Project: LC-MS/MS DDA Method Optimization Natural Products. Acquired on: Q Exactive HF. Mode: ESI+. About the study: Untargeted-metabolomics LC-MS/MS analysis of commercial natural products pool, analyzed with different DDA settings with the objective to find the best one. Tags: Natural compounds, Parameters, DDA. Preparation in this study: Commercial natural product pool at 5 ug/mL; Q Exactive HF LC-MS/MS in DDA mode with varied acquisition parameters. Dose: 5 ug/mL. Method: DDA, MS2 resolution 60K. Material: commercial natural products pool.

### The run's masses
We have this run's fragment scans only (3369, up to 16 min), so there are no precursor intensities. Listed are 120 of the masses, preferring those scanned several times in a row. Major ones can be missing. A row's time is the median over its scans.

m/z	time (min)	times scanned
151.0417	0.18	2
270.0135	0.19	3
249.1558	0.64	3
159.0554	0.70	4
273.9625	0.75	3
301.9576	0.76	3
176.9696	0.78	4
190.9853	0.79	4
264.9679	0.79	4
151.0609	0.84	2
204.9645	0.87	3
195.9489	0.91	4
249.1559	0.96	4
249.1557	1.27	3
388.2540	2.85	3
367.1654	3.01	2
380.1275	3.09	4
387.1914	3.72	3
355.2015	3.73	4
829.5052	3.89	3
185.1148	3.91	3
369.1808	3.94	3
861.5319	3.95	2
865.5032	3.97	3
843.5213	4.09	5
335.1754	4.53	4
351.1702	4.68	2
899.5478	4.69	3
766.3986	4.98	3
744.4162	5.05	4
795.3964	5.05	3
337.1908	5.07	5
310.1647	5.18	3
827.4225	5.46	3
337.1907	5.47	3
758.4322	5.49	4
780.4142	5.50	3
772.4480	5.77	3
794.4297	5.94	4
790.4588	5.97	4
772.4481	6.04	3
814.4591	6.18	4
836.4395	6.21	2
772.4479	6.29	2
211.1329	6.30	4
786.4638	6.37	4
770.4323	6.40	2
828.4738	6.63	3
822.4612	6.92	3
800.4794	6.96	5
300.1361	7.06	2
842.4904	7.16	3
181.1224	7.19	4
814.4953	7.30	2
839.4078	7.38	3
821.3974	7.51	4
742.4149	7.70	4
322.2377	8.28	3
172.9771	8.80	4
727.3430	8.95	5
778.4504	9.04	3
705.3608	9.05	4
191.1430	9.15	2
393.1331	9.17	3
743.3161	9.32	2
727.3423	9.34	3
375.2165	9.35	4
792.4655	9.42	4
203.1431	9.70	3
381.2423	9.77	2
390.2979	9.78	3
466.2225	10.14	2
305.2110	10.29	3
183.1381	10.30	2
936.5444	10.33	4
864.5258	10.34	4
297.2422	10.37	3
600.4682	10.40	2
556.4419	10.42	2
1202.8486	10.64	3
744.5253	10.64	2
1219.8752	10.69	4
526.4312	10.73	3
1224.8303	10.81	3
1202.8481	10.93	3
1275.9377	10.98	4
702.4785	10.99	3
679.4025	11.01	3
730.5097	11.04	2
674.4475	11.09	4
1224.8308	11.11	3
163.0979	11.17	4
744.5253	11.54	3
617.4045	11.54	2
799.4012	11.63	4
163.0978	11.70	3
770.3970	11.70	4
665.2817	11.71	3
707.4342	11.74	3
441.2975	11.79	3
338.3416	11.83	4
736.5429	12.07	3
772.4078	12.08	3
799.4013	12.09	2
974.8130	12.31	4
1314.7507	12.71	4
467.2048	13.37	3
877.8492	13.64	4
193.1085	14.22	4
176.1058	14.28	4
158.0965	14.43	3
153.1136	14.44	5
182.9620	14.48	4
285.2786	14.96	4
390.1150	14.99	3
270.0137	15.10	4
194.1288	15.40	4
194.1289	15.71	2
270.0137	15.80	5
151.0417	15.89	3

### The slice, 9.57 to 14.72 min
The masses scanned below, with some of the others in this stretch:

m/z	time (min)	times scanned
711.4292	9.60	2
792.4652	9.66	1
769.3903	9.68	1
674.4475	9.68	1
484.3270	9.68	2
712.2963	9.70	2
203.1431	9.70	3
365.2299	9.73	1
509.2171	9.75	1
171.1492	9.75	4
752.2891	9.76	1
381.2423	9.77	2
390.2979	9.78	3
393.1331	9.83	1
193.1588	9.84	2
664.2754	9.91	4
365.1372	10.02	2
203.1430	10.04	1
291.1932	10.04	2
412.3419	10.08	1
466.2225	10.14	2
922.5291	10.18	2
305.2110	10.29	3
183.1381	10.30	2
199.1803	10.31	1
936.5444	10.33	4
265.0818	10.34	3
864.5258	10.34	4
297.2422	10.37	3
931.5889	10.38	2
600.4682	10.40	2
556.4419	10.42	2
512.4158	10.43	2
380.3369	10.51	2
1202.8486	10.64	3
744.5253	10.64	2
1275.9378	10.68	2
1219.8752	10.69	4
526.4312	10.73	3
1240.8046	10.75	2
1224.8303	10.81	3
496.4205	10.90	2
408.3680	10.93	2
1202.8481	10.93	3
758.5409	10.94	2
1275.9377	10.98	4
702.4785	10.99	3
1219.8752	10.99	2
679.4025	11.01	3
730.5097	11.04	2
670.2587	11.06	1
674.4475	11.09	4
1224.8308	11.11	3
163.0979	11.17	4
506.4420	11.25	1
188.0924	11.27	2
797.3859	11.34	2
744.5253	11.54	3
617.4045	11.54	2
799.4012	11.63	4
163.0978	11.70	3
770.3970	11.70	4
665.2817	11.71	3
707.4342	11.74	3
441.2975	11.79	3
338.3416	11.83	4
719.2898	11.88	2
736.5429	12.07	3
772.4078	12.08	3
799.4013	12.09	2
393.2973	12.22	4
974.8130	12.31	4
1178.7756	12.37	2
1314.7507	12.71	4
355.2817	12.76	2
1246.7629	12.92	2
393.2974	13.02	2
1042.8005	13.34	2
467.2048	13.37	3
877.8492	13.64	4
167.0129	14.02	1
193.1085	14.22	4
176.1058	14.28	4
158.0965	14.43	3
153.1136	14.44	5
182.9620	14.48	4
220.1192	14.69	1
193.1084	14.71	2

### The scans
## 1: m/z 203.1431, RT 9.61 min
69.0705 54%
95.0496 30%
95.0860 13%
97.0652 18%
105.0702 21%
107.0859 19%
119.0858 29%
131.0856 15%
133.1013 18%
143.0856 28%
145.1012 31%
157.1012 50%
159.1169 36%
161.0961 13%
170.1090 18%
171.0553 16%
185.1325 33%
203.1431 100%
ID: Composition C14H19O+; not identified further. Confidence 1.00.
Fragment ions:
  69.0705 C5H9+ (loss of C9H10O)
  95.0496 C6H7O+ (loss of C8H12)
  95.0860 C7H11+ (loss of C7H8O)
  97.0652 C6H9O+ (loss of C8H10)
  105.0702 C8H9+ (loss of C6H10O)
  107.0859 C8H11+ (loss of C6H8O)
  119.0858 C9H11+ (loss of C5H8O)
  131.0856 C10H11+ (loss of C4H8O)
  133.1013 C10H13+ (loss of C4H6O)
  143.0856 C11H11+ (loss of C3H8O)
  145.1012 C11H13+ (loss of C3H6O)
  157.1012 C12H13+ (loss of C2H6O)
  159.1169 C12H15+ (loss of C2H4O)
  161.0961 C11H13O+ (loss of C3H6)
  170.1090 C13H14+•
  185.1325 C14H17+ (loss of H2O)
  203.1431 precursor

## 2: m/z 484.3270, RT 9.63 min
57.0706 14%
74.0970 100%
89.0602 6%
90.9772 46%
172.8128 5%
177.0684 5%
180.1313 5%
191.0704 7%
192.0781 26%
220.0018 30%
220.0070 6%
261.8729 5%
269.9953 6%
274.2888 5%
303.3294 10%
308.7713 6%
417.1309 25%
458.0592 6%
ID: Ion formula probably C26H46NO7+. Confidence 0.53.
Fragment ions:
  57.0706 C4H9+
  74.0970 C4H12N+
  191.0704 C11H11O3+
  192.0781 C11H12O3+•

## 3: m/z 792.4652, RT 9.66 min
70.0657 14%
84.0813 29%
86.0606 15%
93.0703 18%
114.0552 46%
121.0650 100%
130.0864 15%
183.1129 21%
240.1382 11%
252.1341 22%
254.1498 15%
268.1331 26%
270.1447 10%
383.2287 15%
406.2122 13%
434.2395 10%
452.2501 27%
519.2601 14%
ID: Low-mass fragments fit 130.0864 C6H12NO2+, 121.0650 C8H9O+, 114.0552 C5H8NO2+, 93.0703 C7H9+, 86.0606 C4H8NO+, 84.0813 C5H10N+.

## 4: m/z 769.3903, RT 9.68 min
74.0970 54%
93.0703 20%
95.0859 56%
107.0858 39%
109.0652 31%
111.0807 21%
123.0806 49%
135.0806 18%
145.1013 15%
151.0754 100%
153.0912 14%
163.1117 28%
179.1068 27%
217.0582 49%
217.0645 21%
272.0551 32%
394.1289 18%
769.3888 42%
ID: Ion C41H57N2O12+, likely [M+H]+ of C41H56N2O12; structure open. Confidence 0.85.
Fragment ions:
  74.0970 C4H12N+
  93.0703 C7H9+
  95.0859 C7H11+
  107.0858 C8H11+
  109.0652 C7H9O+
  111.0807 C7H11O+
  123.0806 C8H11O+
  135.0806 C9H11O+
  145.1013 C11H13+
  151.0754 C9H11O2+
  153.0912 C9H13O2+
  163.1117 C11H15O+
  179.1068 C11H15O2+
  217.0582 C8H11NO6+•
  217.0645 C16H9O+
  272.0551 C14H10NO5+
  394.1289 C22H20NO6+
  769.3888 precursor
Chance of each structure for C41H56N2O12 [M+H]+:
  CCN(CC)C(=O)COc1cc2c(O)c3c(O)c(C)c4c(c13)C(=O)C(C)(OC=CC(OC)C(C)C(O)C(C)C(O)C(C)C(O)C(C)C=CC=C(C)C(=O)N2)O4: 0.29
  CCCNCc1c2c(O)c3c(O)c(C)c4c(c3c1O)C(=O)C(C)(OC=CC(OC)C(C)C(OC(C)=O)C(C)C(O)C(C)C(O)C(C)C=CC=C(C)C(=O)N2)O4: 0.07
  not listed: 0.64

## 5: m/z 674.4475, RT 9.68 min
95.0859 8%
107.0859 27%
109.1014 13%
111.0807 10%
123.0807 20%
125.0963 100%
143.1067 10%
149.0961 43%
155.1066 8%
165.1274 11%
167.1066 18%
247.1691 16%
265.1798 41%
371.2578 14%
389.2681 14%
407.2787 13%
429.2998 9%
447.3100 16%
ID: Tentatively Monensin B, COC(C(C)C(=O)O)C(C)C1OC2(CCC(C)(C3CCC(C)(C4OC(C5OC(O)(CO)C(C)CC5C)CC4C)O3)O2)CC(O)C1C or a related isomer (C35H60O11, [M+NH4]+). Confidence 0.52. Class: Fatty Acyls.
Fragment ions:
  95.0859 C7H11+
  107.0859 C8H11+
  109.1014 C8H13+
  111.0807 C7H11O+
  123.0807 C8H11O+
  125.0963 C8H13O+
  143.1067 C8H15O2+
  149.0961 C10H13O+
  155.1066 C9H15O2+
  165.1274 C11H17O+
  167.1066 C10H15O2+
  247.1691 C16H23O2+
  265.1798 C16H25O3+
  407.2787 C24H39O5+
Chance of each structure for C35H60O11 [M+NH4]+:
  Monensin B, COC(C(C)C(=O)O)C(C)C1OC2(CCC(C)(C3CCC(C)(C4OC(C5OC(O)(CO)C(C)CC5C)CC4C)O3)O2)CC(O)C1C: 0.24
  CCC1(C2OC(C3OC(O)(CO)C(C)CC3C)CC2C)CCC(C2(C)CCC3(CC(O)C(C)C(C(C)C(O)C(C)C(=O)O)O3)O2)O1: 0.05
  not listed: 0.71

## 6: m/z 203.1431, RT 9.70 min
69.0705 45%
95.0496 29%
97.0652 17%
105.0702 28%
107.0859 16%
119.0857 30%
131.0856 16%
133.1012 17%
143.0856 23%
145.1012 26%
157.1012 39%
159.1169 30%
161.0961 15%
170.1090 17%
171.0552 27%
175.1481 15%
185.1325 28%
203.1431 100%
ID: Composition C14H19O+; not identified further. Confidence 1.00.
Fragment ions:
  69.0705 C5H9+ (loss of C9H10O)
  95.0496 C6H7O+ (loss of C8H12)
  97.0652 C6H9O+ (loss of C8H10)
  105.0702 C8H9+ (loss of C6H10O)
  107.0859 C8H11+ (loss of C6H8O)
  119.0857 C9H11+ (loss of C5H8O)
  131.0856 C10H11+ (loss of C4H8O)
  133.1012 C10H13+ (loss of C4H6O)
  143.0856 C11H11+ (loss of C3H8O)
  145.1012 C11H13+ (loss of C3H6O)
  157.1012 C12H13+ (loss of C2H6O)
  159.1169 C12H15+ (loss of C2H4O)
  161.0961 C11H13O+ (loss of C3H6)
  170.1090 C13H14+•
  175.1481 C13H19+ (loss of CO)
  185.1325 C14H17+ (loss of H2O)
  203.1431 precursor

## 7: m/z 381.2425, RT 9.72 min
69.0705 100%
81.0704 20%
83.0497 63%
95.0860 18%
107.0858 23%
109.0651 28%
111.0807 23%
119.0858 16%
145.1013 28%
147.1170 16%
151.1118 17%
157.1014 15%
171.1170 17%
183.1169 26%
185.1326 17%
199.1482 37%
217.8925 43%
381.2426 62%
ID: Composition C25H33O3+; not identified further. Confidence 1.00.
Fragment ions:
  69.0705 C5H9+
  81.0704 C6H9+
  83.0497 C5H7O+
  95.0860 C7H11+
  107.0858 C8H11+
  109.0651 C7H9O+
  111.0807 C7H11O+
  119.0858 C9H11+
  145.1013 C11H13+
  147.1170 C11H15+
  151.1118 C10H15O+
  157.1014 C12H13+
  171.1170 C13H15+
  183.1169 C14H15+ (loss of C11H18O3)
  185.1326 C14H17+ (loss of C11H16O3)
  199.1482 C15H19+ (loss of C10H14O3)
  381.2426 precursor

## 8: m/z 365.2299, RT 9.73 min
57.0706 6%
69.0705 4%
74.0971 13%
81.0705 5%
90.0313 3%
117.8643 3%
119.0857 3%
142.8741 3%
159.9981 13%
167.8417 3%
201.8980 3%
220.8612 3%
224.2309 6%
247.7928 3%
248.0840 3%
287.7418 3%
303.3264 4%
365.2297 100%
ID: Ion formula probably C19H34NaO5+. Another ion of the same compound would help confirm this.

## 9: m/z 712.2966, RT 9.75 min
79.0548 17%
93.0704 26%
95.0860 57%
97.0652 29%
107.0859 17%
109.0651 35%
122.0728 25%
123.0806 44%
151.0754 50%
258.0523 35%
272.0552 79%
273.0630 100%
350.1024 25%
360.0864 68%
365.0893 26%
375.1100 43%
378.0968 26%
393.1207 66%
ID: Tentatively Rifamycin R, COC1C=COC2(C)Oc3c(C)c(O)c4c(c3C2=O)C(=O)C=C(NC(=O)C(CO)=CC=CC(C)C(O)C(C)C(O)C(C)C(OC(C)=O)C1C)C4=O or a related isomer (C37H45NO13, [M+H]+). Confidence 0.52.
Fragment ions:
  79.0548 C6H7+
  93.0704 C7H9+
  95.0860 C7H11+
  97.0652 C6H9O+
  107.0859 C8H11+
  109.0651 C7H9O+
  122.0728 C8H10O+•
  123.0806 C8H11O+
  151.0754 C9H11O2+
  258.0523 C14H10O5+•
  272.0552 C14H10NO5+
  273.0630 C14H11NO5+•
  350.1024 C20H16NO5+
  360.0864 C21H14NO5+
  365.0893 C20H15NO6+•
  375.1100 C22H17NO5+•
  378.0968 C21H16NO6+
  393.1207 C22H19NO6+•

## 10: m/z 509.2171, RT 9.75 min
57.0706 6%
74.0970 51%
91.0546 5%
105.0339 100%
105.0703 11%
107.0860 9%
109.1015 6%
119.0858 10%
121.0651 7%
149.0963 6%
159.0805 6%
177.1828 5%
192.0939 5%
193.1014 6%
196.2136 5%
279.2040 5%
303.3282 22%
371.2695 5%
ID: Composition C29H33O8+; not identified further. This scan alone may not settle the call. Confidence 0.94.
Fragment ions:
  57.0706 C4H9+
  91.0546 C7H7+
  105.0339 C7H5O+
  105.0703 C8H9+
  107.0860 C8H11+
  109.1015 C8H13+
  119.0858 C9H11+
  121.0651 C8H9O+
  149.0963 C10H13O+
  159.0805 C11H11O+
  193.1014 C15H13+

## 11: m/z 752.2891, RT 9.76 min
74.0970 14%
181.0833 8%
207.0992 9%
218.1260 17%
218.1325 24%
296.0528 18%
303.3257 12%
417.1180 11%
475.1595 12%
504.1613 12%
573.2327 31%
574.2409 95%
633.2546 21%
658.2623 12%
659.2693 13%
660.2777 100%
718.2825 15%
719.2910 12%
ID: Ion C37H47NNaO14+, likely [M+Na]+ of C37H47NO14; structure open. Confidence 0.83.
Fragment ions:
  74.0970 C4H12N+
  181.0833 C8H14NaO3+
  207.0992 C10H16NaO3+
  296.0528 C14H11NNaO5+
  417.1180 C21H21O9+
  504.1613 C23H29NaO11+•
  574.2409 C31H37NNaO8+ (loss of C6H10O6)
  633.2546 C32H41O13+ (loss of C5H6NNaO)
  658.2623 C35H41NNaO10+ (loss of C2H6O4)
  660.2777 C35H43NNaO10+ (loss of C2H4O4)

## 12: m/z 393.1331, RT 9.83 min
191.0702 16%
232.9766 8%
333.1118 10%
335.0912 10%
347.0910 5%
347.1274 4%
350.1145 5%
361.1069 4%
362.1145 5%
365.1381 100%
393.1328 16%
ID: Composition C23H21O6+; not identified further. Confidence 1.00. Class: Isoflavonoids.
Fragment ions:
  191.0702 C11H11O3+
  333.1118 C21H17O4+ (loss of C2H4O2)
  335.0912 C20H15O5+ (loss of C3H6O)
  347.0910 C21H15O5+ (loss of C2H6O)
  347.1274 C22H19O4+ (loss of CH2O2)
  361.1069 C22H17O5+ (loss of CH4O)
  365.1381 C22H21O5+ (loss of CO)
  393.1328 precursor

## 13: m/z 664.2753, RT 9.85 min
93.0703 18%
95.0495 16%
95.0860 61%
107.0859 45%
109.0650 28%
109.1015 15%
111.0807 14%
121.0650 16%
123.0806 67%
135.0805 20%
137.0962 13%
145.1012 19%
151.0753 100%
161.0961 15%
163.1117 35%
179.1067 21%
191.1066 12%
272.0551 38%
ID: Composition C36H42NO11+; not identified further. Confidence 0.93.
Fragment ions:
  93.0703 C7H9+
  95.0495 C6H7O+
  95.0860 C7H11+
  107.0859 C8H11+
  109.0650 C7H9O+
  109.1015 C8H13+
  111.0807 C7H11O+
  121.0650 C8H9O+
  123.0806 C8H11O+
  135.0805 C9H11O+
  137.0962 C9H13O+
  145.1012 C11H13+
  151.0753 C9H11O2+
  161.0961 C11H13O+
  163.1117 C11H15O+
  179.1067 C11H15O2+
  191.1066 C12H15O2+
  272.0551 C14H10NO5+

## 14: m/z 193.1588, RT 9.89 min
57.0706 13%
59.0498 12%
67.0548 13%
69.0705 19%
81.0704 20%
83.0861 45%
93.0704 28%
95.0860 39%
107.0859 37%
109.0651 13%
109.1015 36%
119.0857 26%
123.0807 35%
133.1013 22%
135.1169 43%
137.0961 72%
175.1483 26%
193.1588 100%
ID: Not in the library, but it fragments like Nootkatone (C=C(C)C1CCC2=CC(=O)CC(C)C2(C)C1) offset by -26.0157 = -C2H2. Formula C13H20O, [M+H]+. Probably C2H2 fewer; the site is not known. The link is tentative.
Fragment ions:
  57.0706 C4H9+ (loss of C9H12O)
  67.0548 C5H7+ (loss of C8H14O)
  69.0705 C5H9+ (loss of C8H12O)
  81.0704 C6H9+ (loss of C7H12O)
  83.0861 C6H11+ (loss of C7H10O)
  93.0704 C7H9+ (loss of C6H12O)
  95.0860 C7H11+ (loss of C6H10O)
  107.0859 C8H11+ (loss of C5H10O)
  109.0651 C7H9O+ (loss of C6H12)
  109.1015 C8H13+ (loss of C5H8O)
  119.0857 C9H11+ (loss of C4H10O)
  123.0807 C8H11O+ (loss of C5H10)
  133.1013 C10H13+ (loss of C3H8O)
  135.1169 C10H15+ (loss of C3H6O)
  137.0961 C9H13O+ (loss of C4H8)
  175.1483 C13H19+ (loss of H2O)
  193.1588 precursor

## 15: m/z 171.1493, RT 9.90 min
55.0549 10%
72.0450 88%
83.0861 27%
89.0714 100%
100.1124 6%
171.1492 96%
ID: Ion C9H19N2O+, likely [M+H]+ of C9H18N2O; structure open. Confidence 0.90.
Fragment ions:
  55.0549 C4H7+ (loss of C5H12N2O)
  72.0450 C3H6NO+ (loss of C6H13N)
  83.0861 C6H11+ (loss of C3H8N2O)
  89.0714 C3H9N2O+ (loss of C6H10)
  100.1124 C6H14N+ (loss of C3H5NO)
  171.1492 precursor
Chance of each structure for C9H18N2O [M+H]+:
  3-Cyclohexyl-1,1-dimethylurea, CN(C)C(=O)NC1CCCCC1: 0.15
  not listed: 0.85

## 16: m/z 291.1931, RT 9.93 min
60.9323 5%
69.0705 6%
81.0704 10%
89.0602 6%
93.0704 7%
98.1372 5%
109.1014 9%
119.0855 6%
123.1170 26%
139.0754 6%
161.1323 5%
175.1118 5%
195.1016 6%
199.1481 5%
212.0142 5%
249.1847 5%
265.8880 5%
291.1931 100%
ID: Composition C16H28NaO3+; not identified further. Another ion of the same compound would help confirm this. Confidence 0.94.
Fragment ions:
  69.0705 C5H9+
  81.0704 C6H9+
  93.0704 C7H9+ (loss of C9H19NaO3)
  109.1014 C8H13+ (loss of C8H15NaO3)
  119.0855 C9H11+
  123.1170 C9H15+ (loss of C7H13NaO3)
  139.0754 C8H11O2+ (loss of C8H17NaO)
  161.1323 C12H17+
  199.1481 C15H19+
  249.1847 C16H25O2+
  291.1931 precursor

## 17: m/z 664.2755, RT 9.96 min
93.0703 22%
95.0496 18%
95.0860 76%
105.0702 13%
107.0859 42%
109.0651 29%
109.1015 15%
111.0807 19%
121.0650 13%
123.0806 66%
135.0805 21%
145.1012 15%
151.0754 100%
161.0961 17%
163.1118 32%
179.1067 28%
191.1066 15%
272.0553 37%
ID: Composition C36H42NO11+; not identified further. Confidence 0.93.
Fragment ions:
  93.0703 C7H9+
  95.0496 C6H7O+
  95.0860 C7H11+
  105.0702 C8H9+
  107.0859 C8H11+
  109.0651 C7H9O+
  109.1015 C8H13+
  111.0807 C7H11O+
  121.0650 C8H9O+
  123.0806 C8H11O+
  135.0805 C9H11O+
  145.1012 C11H13+
  151.0754 C9H11O2+
  161.0961 C11H13O+
  163.1118 C11H15O+
  179.1067 C11H15O2+
  191.1066 C12H15O2+
  272.0553 C14H10NO5+

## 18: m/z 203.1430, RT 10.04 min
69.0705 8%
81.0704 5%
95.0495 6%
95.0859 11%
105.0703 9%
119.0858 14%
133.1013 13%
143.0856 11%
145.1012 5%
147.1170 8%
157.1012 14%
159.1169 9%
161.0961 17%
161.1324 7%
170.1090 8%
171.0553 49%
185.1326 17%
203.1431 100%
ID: Composition C14H19O+; not identified further. Confidence 1.00.
Fragment ions:
  69.0705 C5H9+ (loss of C9H10O)
  81.0704 C6H9+ (loss of C8H10O)
  95.0495 C6H7O+ (loss of C8H12)
  95.0859 C7H11+ (loss of C7H8O)
  105.0703 C8H9+ (loss of C6H10O)
  119.0858 C9H11+ (loss of C5H8O)
  133.1013 C10H13+ (loss of C4H6O)
  143.0856 C11H11+ (loss of C3H8O)
  145.1012 C11H13+ (loss of C3H6O)
  147.1170 C11H15+ (loss of C3H4O)
  157.1012 C12H13+ (loss of C2H6O)
  159.1169 C12H15+ (loss of C2H4O)
  161.0961 C11H13O+ (loss of C3H6)
  161.1324 C12H17+ (loss of C2H2O)
  170.1090 C13H14+•
  185.1326 C14H17+ (loss of H2O)
  203.1431 precursor

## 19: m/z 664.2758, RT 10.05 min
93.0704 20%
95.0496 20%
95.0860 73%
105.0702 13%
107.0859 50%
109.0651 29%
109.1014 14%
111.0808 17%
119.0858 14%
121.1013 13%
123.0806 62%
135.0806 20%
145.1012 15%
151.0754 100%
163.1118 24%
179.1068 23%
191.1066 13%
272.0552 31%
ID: Composition C36H42NO11+; not identified further. Confidence 0.93.
Fragment ions:
  93.0704 C7H9+
  95.0496 C6H7O+
  95.0860 C7H11+
  105.0702 C8H9+
  107.0859 C8H11+
  109.0651 C7H9O+
  109.1014 C8H13+
  111.0808 C7H11O+
  119.0858 C9H11+
  121.1013 C9H13+
  123.0806 C8H11O+
  135.0806 C9H11O+
  145.1012 C11H13+
  151.0754 C9H11O2+
  163.1118 C11H15O+
  179.1068 C11H15O2+
  191.1066 C12H15O2+
  272.0552 C14H10NO5+

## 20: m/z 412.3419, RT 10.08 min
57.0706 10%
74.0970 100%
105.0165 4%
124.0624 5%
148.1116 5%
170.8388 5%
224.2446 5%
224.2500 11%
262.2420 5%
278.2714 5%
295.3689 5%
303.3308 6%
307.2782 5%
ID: Composition C24H46NO4+; not identified further. This scan alone may not settle the call. Confidence 0.95.
Fragment ions:
  57.0706 C4H9+
  74.0970 C4H12N+
  148.1116 C10H14N+

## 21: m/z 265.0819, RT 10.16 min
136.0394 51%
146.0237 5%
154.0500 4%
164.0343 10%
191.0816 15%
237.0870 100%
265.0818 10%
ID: Composition C12H13N2O5+; not identified further. Confidence 0.99.
Fragment ions:
  136.0394 C7H6NO2+ (loss of C5H7NO3)
  154.0500 C7H8NO3+ (loss of C5H5NO2)
  164.0343 C8H6NO3+ (loss of C4H7NO2)
  191.0816 C10H11N2O2+ (loss of C2H2O3)
  237.0870 C11H13N2O4+ (loss of CO)
  265.0818 precursor

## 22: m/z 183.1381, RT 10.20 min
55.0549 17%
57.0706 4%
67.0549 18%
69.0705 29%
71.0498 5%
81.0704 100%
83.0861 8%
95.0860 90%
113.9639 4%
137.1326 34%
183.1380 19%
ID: Composition C11H19O2+; not identified further. Confidence 1.00.
Fragment ions:
  55.0549 C4H7+ (loss of C7H12O2)
  57.0706 C4H9+ (loss of C7H10O2)
  67.0549 C5H7+ (loss of C6H12O2)
  69.0705 C5H9+ (loss of C6H10O2)
  71.0498 C4H7O+ (loss of C7H12O)
  81.0704 C6H9+ (loss of C5H10O2)
  83.0861 C6H11+ (loss of C5H8O2)
  95.0860 C7H11+ (loss of C4H8O2)
  137.1326 C10H17+ (loss of CH2O2)
  183.1380 precursor

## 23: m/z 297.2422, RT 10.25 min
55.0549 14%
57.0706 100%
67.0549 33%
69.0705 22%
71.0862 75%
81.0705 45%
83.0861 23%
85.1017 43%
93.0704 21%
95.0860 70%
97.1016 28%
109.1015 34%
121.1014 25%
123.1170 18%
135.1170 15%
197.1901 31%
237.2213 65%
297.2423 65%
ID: Composition C18H33O3+; not identified further. Confidence 1.00.
Fragment ions:
  55.0549 C4H7+
  57.0706 C4H9+
  67.0549 C5H7+
  69.0705 C5H9+
  71.0862 C5H11+
  81.0705 C6H9+
  83.0861 C6H11+
  85.1017 C6H13+
  93.0704 C7H9+
  95.0860 C7H11+
  97.1016 C7H13+
  109.1015 C8H13+ (loss of C10H20O3)
  121.1014 C9H13+ (loss of C9H20O3)
  123.1170 C9H15+ (loss of C9H18O3)
  135.1170 C10H15+ (loss of C8H18O3)
  197.1901 C13H25O+ (loss of C5H8O2)
  237.2213 C16H29O+ (loss of C2H4O2)
  297.2423 precursor

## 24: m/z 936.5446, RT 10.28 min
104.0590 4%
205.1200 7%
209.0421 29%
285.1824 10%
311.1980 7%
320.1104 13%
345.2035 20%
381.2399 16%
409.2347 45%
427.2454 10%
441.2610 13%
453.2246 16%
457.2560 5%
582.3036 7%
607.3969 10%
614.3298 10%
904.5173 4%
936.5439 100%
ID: Composition C51H79NNaO13+; not identified further. Confidence 1.00. Class: Peptidomimetics.
Fragment ions:
  205.1200 C11H18NaO2+
  209.0421 C8H10NaO5+
  285.1824 C17H26NaO2+
  311.1980 C19H28NaO2+
  320.1104 C14H19NNaO6+
  345.2035 C19H30NaO4+
  381.2399 C23H34NaO3+
  409.2347 C24H34NaO4+
  427.2454 C24H36NaO5+
  441.2610 C25H38NaO5+
  453.2246 C25H34NaO6+
  457.2560 C25H38NaO6+
  582.3036 C31H45NNaO8+
  607.3969 C36H56NaO6+
  614.3298 C32H49NNaO9+
  904.5173 C50H75NNaO12+ (loss of CH4O)
  936.5439 precursor

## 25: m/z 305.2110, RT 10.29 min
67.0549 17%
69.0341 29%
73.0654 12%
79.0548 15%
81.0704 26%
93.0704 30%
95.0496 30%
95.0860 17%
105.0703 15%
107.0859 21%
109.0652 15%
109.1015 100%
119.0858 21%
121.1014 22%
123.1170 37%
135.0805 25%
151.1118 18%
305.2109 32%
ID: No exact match. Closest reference: 5-(1,2,4a,5-tetramethyl-7-oxo-3,4,8,8a-tetrahydro-2H-naphthalen-1-yl)-3-methylpentanoic acid, CC1=CC(=O)CC2C1(C)CCC(C)C2(C)CCC(C)CC(=O)O ([M+H]+ 321.2424), shifted by -16.0313 (-CH4). That gives C19H28O3 ([M+H]+). The scaffold is a hypothesis.
Fragment ions:
  67.0549 C5H7+
  69.0341 C4H5O+
  79.0548 C6H7+
  81.0704 C6H9+
  93.0704 C7H9+
  95.0496 C6H7O+
  95.0860 C7H11+
  105.0703 C8H9+
  107.0859 C8H11+ (loss of C11H18O3)
  109.0652 C7H9O+ (loss of C12H20O2)
  109.1015 C8H13+ (loss of C11H16O3)
  119.0858 C9H11+ (loss of C10H18O3)
  121.1014 C9H13+ (loss of C10H16O3)
  123.1170 C9H15+ (loss of C10H14O3)
  135.0805 C9H11O+ (loss of C10H18O2)
  151.1118 C10H15O+ (loss of C9H14O2)
  305.2109 precursor

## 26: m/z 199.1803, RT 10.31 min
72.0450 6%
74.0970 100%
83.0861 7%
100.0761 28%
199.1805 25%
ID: Ion C11H23N2O+, likely [M+H]+ of C11H22N2O; structure open. Confidence 0.95. Class: Organic carbonic acids and derivatives.
Fragment ions:
  72.0450 C3H6NO+ (loss of C8H17N)
  74.0970 C4H12N+ (loss of C7H11NO)
  83.0861 C6H11+ (loss of C5H12N2O)
  100.0761 C5H10NO+ (loss of C6H13N)
  199.1805 precursor
Chance of each structure for C11H22N2O [M+H]+:
  3-cyclohexyl-1,1-diethylurea, CCN(CC)C(=O)NC1CCCCC1: 0.20
  not listed: 0.80

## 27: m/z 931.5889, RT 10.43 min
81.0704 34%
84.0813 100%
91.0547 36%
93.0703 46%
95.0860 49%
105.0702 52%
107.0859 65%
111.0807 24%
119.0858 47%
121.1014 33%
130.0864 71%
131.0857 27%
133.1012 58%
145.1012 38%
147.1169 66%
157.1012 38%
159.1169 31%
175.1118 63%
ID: [M+NH4]+ of C51H79NO13, probably Rapamycin, COC1CC2CCC(C)C(O)(O2)C(=O)C(=O)N2CCCCC2C(=O)OC(C(C)CC2CCC(O)C(OC)C2)CC(=O)C(C)C=C(C)C(O)C(OC)C(=O)C(C)CC(C)C=CC=CC=C1C. Confidence 0.78. Class: Peptidomimetics.
Fragment ions:
  81.0704 C6H9+
  84.0813 C5H10N+ tetrahydropyridinium (piperidine type)
  91.0547 C7H7+
  93.0703 C7H9+
  95.0860 C7H11+
  105.0702 C8H9+
  107.0859 C8H11+
  111.0807 C7H11O+
  119.0858 C9H11+
  121.1014 C9H13+
  130.0864 C6H12NO2+
  131.0857 C10H11+
  133.1012 C10H13+
  145.1012 C11H13+
  147.1169 C11H15+
  157.1012 C12H13+
  159.1169 C12H15+
  175.1118 C12H15O+
Chance of each structure for C51H79NO13 [M+NH4]+:
  Rapamycin, COC1CC2CCC(C)C(O)(O2)C(=O)C(=O)N2CCCCC2C(=O)OC(C(C)CC2CCC(O)C(OC)C2)CC(=O)C(C)C=C(C)C(O)C(OC)C(=O)C(C)CC(C)C=CC=CC=C1C: 0.78
  Seco Rapamycin, COC(CC1CCC(C)C(O)(C(=O)C(=O)N2CCCCC2C(=O)O)O1)C(C)=CC=CC=CC(C)CC(C)C(=O)C(OC)C(O)C(C)=CC(C)C(=O)C=CC(C)CC1CCC(O)C(OC)C1: 0.04
  not listed: 0.18

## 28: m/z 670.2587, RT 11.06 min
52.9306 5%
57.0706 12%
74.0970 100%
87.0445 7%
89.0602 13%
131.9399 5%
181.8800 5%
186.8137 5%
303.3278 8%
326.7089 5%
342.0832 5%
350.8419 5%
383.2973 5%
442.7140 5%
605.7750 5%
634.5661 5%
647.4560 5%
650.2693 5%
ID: Low-mass fragments fit 89.0602 C4H9O2+, 87.0445 C4H7O2+.

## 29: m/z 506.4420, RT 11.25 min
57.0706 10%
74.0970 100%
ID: Ion formula probably C28H60NO6+. This scan alone may not settle the call. Confidence 0.78.
Fragment ions:
  57.0706 C4H9+

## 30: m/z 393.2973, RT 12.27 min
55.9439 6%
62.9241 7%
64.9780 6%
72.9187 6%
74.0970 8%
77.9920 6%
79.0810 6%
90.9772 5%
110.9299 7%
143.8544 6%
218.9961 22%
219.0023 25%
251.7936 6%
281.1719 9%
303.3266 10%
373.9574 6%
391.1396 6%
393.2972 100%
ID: Ion formula probably C22H42NaO4+. This spectrum alone may not be enough to confirm it.

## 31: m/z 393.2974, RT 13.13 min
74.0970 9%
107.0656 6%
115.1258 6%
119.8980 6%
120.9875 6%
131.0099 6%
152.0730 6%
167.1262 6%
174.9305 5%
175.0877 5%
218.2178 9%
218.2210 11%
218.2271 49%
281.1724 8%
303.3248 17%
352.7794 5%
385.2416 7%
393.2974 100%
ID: Ion formula probably C22H42NaO4+. This spectrum alone may not be enough to confirm it.

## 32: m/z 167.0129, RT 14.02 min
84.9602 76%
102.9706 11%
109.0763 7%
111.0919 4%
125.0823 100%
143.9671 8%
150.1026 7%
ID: No annotation.

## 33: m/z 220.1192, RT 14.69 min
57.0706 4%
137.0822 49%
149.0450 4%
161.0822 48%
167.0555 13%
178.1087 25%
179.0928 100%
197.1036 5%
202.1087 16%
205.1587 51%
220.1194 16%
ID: Ion formula probably C10H14N5O+. Confidence 0.64.
Fragment ions:
  57.0706 C4H9+ (loss of C6H5N5O)
  137.0822 C6H9N4+ (loss of C4H5NO)
  149.0450 C6H5N4O+ (loss of C4H9N)
  161.0822 C8H9N4+ (loss of C2H5NO)
  178.1087 C8H12N5+ (loss of C2H2O)
  179.0928 C8H11N4O+ (loss of C2H3N)
  202.1087 C10H12N5+ (loss of H2O)
  220.1194 precursor

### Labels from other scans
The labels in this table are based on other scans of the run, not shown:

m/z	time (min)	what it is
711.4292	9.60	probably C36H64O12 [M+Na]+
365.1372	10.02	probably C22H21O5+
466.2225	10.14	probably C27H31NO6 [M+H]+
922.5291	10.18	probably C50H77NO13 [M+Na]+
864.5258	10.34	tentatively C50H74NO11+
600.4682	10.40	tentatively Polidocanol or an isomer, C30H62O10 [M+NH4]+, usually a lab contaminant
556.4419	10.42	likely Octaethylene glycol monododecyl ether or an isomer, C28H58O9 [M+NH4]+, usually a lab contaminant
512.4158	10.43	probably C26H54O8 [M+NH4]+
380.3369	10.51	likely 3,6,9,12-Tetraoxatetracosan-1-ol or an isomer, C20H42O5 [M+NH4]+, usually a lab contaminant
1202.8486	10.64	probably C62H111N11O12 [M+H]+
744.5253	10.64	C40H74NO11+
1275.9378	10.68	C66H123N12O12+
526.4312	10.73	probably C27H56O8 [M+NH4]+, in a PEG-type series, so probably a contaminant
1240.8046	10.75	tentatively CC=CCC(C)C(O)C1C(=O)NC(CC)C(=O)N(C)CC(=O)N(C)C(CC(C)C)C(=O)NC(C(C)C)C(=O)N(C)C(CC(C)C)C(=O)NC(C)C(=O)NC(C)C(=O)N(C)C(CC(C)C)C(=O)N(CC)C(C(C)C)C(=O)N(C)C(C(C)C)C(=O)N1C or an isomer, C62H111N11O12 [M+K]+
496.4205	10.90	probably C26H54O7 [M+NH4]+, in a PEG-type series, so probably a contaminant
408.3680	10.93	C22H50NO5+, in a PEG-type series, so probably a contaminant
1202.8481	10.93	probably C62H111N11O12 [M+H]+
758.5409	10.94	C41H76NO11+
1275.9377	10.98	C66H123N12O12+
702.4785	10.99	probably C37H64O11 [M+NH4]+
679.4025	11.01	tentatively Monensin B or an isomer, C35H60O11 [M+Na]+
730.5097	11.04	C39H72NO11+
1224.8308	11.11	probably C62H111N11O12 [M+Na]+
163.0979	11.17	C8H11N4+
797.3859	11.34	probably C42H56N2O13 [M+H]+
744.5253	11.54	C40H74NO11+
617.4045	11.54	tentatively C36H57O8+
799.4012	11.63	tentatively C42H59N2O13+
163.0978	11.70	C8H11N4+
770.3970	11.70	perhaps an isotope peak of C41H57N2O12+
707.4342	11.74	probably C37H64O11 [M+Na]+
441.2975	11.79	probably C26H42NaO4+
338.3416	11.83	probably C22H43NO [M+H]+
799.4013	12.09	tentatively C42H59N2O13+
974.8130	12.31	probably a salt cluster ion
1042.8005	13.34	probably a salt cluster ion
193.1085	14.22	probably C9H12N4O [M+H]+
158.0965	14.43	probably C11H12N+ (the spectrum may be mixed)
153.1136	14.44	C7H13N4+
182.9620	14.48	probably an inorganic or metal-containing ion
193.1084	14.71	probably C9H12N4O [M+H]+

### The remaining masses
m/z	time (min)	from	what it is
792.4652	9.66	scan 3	unlabelled
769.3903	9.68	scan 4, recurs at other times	probably C41H56N2O12 [M+H]+ (perhaps background, or a peak's tail)
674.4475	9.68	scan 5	tentatively Monensin B or an isomer, C35H60O11 [M+NH4]+
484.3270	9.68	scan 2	tentatively C26H46NO7+
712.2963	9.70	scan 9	tentatively Rifamycin R or an isomer, C37H45NO13 [M+H]+
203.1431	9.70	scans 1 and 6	C14H19O+
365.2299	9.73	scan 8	tentatively C19H34NaO5+
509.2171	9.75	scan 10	probably C29H33O8+
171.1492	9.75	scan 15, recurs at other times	probably C9H18N2O [M+H]+ (perhaps background, or a peak's tail)
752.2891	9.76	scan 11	probably C37H47NO14 [M+Na]+
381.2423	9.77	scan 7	C25H33O3+
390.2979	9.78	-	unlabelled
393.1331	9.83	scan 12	C23H21O6+
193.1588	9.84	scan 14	probably C13H20O [M+H]+
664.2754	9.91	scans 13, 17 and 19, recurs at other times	C36H42NO11+ (perhaps background, or a peak's tail)
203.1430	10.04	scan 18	C14H19O+
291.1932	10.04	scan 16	probably C16H28NaO3+
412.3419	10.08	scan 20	probably C24H46NO4+
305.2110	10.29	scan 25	probably C19H28O3 [M+H]+
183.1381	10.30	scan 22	C11H19O2+
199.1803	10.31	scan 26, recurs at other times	probably C11H22N2O [M+H]+ (perhaps background, or a peak's tail)
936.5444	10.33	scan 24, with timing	probably [M+Na]+ of the molecule that gives 931.5889 (likely Rapamycin)
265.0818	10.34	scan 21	C12H13N2O5+
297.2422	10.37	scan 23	C18H33O3+
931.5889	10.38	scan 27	likely Rapamycin, C51H79NO13 [M+NH4]+
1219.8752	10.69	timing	probably [M+NH4]+ of the molecule that gives 1240.8046 (C62H111N11O12)
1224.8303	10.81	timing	probably [M+Na]+ of the molecule that gives 1240.8046 (C62H111N11O12)
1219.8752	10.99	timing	probably [M+NH4]+ of the molecule that gives 1202.8481 (C62H111N11O12)
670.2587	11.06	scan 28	unlabelled
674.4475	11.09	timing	probably [M+NH4]+ of the molecule that gives 679.4025 (tentatively Monensin B or an isomer)
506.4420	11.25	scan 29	tentatively C28H60NO6+
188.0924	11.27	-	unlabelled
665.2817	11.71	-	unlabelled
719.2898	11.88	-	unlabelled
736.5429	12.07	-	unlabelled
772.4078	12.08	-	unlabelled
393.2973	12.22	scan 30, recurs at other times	tentatively C22H42NaO4+ (perhaps background, or a peak's tail)
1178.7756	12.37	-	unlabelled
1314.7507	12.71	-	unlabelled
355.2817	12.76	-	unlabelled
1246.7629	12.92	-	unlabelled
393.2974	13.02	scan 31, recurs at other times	tentatively C22H42NaO4+ (perhaps background, or a peak's tail)
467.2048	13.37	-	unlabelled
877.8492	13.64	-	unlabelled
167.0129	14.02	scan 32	unlabelled
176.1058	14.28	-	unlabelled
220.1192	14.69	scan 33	tentatively C10H14N5O+

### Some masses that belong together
- At 10.38 min, 2 masses probably come from one molecule, likely Rapamycin (C51H79NO13): 931.5889 [M+NH4]+ and 936.5444 [M+Na]+.
- At 10.75 min, 3 masses probably come from one molecule, tentatively CC=CCC(C)C(O)C1C(=O)NC(CC)C(=O)N(C)CC(=O)N(C)C(CC(C)C)C(=O)NC(C(C)C)C(=O)N(C)C(CC(C)C)C(=O)NC(C)C(=O)NC(C)C(=O)N(C)C(CC(C)C)C(=O)N(CC)C(C(C)C)C(=O)N(C)C(C(C)C)C(=O)N1C or an isomer (C62H111N11O12): 1240.8046 [M+K]+, 1224.8303 [M+Na]+ and 1219.8752 [M+NH4]+.
- At 10.93 min, 2 masses probably come from one molecule, C62H111N11O12: 1202.8481 [M+H]+ and 1219.8752 [M+NH4]+.
- At 11.01 min, 2 masses probably come from one molecule, tentatively Monensin B or an isomer (C35H60O11): 679.4025 [M+Na]+ and 674.4475 [M+NH4]+.